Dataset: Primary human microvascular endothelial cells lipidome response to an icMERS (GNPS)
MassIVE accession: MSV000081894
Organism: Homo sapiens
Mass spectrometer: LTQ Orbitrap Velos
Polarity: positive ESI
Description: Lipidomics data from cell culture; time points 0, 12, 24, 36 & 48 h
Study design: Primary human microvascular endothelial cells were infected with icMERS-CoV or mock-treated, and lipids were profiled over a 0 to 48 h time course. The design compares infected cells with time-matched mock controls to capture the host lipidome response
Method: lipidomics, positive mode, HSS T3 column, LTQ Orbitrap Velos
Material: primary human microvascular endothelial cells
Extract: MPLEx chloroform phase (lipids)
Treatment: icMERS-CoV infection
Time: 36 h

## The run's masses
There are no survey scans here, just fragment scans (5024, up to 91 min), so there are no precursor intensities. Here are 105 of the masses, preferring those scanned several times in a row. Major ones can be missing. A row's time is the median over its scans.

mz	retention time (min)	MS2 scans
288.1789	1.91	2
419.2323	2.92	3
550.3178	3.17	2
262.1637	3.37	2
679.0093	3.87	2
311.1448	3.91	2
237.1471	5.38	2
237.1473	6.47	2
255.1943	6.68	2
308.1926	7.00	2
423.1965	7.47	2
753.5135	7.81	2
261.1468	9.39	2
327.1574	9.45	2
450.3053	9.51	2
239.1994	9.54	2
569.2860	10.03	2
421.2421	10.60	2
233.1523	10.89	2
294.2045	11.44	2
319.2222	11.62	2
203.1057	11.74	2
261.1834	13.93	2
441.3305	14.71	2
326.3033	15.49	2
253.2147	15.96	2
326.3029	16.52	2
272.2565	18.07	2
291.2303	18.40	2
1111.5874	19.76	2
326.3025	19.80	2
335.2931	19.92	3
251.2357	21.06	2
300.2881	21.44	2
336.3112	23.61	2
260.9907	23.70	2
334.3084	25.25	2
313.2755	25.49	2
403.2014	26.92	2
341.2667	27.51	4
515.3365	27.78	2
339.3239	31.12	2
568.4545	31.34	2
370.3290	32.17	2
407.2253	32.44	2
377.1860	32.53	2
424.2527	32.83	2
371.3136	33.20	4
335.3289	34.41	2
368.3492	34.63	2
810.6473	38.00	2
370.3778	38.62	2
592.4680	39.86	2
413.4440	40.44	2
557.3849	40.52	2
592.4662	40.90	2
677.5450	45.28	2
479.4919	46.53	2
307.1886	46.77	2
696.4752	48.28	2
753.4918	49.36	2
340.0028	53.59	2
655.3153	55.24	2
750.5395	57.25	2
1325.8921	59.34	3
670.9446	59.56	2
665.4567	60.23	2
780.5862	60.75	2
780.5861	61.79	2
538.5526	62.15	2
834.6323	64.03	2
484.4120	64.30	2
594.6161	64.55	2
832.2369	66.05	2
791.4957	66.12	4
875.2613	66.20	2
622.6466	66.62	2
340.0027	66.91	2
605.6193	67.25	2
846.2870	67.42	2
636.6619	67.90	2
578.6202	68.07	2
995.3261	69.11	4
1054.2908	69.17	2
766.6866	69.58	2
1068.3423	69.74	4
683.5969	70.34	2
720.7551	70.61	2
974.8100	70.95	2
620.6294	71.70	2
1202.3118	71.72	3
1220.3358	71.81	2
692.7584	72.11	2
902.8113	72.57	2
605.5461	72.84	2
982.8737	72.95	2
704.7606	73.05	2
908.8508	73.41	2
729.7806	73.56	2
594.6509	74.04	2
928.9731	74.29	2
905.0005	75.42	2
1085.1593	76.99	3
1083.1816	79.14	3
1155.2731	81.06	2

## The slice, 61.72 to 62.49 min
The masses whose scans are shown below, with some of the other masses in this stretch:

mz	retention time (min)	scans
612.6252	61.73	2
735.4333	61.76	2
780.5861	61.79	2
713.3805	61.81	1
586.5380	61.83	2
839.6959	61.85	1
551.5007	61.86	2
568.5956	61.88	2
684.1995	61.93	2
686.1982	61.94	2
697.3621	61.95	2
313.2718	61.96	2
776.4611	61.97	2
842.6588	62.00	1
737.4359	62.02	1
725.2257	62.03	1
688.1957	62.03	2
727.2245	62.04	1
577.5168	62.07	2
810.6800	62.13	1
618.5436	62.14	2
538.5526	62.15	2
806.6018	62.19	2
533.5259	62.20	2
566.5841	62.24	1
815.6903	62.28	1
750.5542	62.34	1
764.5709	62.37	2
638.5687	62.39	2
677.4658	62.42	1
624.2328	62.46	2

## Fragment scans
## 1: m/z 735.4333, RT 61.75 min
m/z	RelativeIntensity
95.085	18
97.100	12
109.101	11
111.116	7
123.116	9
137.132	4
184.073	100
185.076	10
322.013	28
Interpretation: Small ions: 123.116 C9H15+, 111.116 C8H15+, 109.101 C8H13+, 97.100 C7H13+, 95.085 C7H11+.

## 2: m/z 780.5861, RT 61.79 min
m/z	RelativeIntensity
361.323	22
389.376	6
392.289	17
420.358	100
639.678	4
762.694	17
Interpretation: Composition C45H83NO7P+; not identified further. A better scan would help confirm this.
Peak formulas, by exact mass: m/z 420.358 C23H51NO3P+; m/z 392.289 C20H43NO4P+; m/z 389.376 C27H49O+

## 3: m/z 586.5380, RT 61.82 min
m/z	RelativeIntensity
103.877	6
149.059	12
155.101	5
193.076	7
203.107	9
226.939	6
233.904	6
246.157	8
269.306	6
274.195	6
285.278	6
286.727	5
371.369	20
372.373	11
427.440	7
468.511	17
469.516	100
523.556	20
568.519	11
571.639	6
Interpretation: Best ion formula, uncertain: C35H72NO5+. A better scan would help confirm this.

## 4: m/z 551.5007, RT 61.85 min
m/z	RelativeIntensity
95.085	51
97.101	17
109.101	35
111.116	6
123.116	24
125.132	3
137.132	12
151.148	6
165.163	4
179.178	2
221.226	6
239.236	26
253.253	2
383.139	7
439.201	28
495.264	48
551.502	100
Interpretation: Best ion formula, uncertain: C35H67O4+. A better scan would help confirm this.
Peak formulas, by exact mass: m/z 551.502 precursor; m/z 239.236 C16H31O+; m/z 221.226 C16H29+; m/z 165.163 C12H21+; m/z 151.148 C11H19+; m/z 137.132 C10H17+; m/z 125.132 C9H17+; m/z 123.116 C9H15+; m/z 111.116 C8H15+; m/z 109.101 C8H13+; m/z 97.101 C7H13+; m/z 95.085 C7H11+

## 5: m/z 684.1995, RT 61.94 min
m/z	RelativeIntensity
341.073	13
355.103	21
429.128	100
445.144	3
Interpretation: Reads as siloxane background ion. A better scan would help confirm this.

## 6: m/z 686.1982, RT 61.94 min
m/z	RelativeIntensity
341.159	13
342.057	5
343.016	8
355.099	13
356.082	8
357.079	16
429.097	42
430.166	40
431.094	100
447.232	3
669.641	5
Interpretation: Reads as siloxane background ion. A better scan would help confirm this.

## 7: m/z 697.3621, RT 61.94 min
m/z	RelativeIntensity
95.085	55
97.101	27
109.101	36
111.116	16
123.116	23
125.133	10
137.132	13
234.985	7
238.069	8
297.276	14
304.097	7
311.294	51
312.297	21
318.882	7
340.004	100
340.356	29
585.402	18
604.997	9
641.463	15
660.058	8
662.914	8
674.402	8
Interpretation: Small ions: 137.132 C10H17+, 125.133 C9H17+, 123.116 C9H15+, 111.116 C8H15+, 109.101 C8H13+, 97.101 C7H13+, 95.085 C7H11+.

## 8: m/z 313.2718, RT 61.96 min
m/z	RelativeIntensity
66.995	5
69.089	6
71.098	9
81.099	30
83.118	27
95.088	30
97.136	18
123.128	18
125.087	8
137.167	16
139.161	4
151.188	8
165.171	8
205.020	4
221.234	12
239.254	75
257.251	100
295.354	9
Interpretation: Composition C19H37O3+; not identified further. A better scan would help confirm this.

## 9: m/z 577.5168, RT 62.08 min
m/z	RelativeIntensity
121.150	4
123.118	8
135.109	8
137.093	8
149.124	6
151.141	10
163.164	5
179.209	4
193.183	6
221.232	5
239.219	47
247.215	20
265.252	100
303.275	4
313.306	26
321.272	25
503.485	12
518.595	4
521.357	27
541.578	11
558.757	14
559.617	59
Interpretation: Best ion formula, uncertain: C37H69O4+.

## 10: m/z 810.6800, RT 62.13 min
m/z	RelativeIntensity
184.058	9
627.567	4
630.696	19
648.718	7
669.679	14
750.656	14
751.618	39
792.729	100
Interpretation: Best ion formula, uncertain: C48H92NO8+. A better scan would help confirm this. Some main peaks are unassigned, so the spectrum may be mixed.

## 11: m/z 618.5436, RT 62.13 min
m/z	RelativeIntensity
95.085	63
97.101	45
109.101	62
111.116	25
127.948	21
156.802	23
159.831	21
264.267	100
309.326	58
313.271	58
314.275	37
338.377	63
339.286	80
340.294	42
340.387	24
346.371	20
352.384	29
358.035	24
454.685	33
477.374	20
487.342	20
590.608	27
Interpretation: Best ion formula, uncertain: C39H72NO4+. A better scan would help confirm this.

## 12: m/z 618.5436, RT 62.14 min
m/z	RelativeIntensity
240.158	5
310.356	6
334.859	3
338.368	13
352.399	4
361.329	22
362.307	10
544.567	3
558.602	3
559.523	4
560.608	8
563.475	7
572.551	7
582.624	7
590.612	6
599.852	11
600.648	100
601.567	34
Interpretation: Reads as inorganic or metal-containing ion.

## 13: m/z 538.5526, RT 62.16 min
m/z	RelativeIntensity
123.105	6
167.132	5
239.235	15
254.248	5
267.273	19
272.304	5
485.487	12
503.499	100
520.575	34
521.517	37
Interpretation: Composition C35H72NO2+; not identified further. A better scan would help confirm this.

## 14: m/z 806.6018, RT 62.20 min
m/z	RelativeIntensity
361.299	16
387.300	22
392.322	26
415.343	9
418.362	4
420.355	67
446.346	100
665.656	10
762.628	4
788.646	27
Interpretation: Best ion formula, uncertain: C47H85NO7P+.

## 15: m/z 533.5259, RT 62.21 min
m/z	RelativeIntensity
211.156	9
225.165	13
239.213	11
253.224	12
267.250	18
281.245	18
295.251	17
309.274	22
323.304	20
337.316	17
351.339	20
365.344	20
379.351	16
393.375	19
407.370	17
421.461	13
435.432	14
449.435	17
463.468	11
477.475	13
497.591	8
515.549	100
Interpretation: Best ion formula, uncertain: C36H69O2+. Some main peaks are unassigned, so the spectrum may be mixed.

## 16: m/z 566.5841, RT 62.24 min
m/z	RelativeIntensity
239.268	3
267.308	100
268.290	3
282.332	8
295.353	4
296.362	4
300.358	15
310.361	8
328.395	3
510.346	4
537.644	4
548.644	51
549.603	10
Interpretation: Best ion formula, uncertain: C37H76NO2+. A better scan would help confirm this.

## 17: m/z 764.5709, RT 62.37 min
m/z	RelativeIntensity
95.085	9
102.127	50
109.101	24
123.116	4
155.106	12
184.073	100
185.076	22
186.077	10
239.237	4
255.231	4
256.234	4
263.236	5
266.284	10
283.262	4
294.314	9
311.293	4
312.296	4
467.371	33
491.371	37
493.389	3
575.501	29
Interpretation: Small ions: 155.106 C9H15O2+, 109.101 C8H13+, 102.127 C6H16N+, 95.085 C7H11+.

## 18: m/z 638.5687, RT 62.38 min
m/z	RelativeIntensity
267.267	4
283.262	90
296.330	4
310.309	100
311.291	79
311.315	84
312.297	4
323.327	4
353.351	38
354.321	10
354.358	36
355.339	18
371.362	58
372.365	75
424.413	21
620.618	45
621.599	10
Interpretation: Composition C39H76NO5+; not identified further.

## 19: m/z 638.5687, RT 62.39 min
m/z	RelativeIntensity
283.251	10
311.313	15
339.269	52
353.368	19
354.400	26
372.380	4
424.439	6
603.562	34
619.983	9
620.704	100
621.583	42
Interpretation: Best ion formula, uncertain: C39H76NO5+. A better scan would help confirm this. Some main peaks are unassigned, so the spectrum may be mixed.

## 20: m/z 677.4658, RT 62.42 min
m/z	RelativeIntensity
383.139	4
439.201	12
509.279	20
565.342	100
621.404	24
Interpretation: Best ion formula, uncertain: C43H66O4P+.
Peak formulas, by exact mass: m/z 621.404 C39H58O4P+ (C4H8 lost); m/z 565.342 C35H50O4P+; m/z 509.279 C31H42O4P+; m/z 439.201 C26H32O4P+

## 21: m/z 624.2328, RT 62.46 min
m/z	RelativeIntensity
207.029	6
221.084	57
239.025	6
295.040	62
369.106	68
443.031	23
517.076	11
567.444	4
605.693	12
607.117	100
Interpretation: Reads as siloxane background ion. A better scan would help confirm this.

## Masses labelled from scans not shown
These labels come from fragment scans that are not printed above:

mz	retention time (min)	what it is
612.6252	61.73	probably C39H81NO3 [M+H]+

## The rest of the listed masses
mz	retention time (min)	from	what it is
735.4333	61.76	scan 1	no label
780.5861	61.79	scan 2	probably C45H83NO7P+
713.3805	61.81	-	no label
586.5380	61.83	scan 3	tentatively C35H72NO5+
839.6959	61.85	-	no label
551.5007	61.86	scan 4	tentatively C35H67O4+
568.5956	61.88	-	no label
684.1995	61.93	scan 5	probably a siloxane background ion
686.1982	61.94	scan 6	probably a siloxane background ion
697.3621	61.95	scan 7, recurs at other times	no label (perhaps background, or a peak's tail)
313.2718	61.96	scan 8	probably C19H37O3+
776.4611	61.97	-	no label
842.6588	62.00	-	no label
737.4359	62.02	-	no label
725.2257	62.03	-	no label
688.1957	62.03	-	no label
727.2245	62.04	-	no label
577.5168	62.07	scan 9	tentatively C37H69O4+
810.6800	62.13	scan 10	tentatively C48H92NO8+ (the spectrum may be mixed)
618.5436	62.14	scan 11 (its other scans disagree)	tentatively C39H72NO4+
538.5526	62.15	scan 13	probably C35H72NO2+
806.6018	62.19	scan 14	tentatively C47H85NO7P+
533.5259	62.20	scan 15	tentatively C36H69O2+ (the spectrum may be mixed)
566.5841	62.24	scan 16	tentatively C37H76NO2+
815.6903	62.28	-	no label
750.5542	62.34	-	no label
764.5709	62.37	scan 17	no label
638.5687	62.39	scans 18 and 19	probably C39H76NO5+
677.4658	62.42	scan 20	tentatively C43H66O4P+
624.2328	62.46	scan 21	probably a siloxane background ion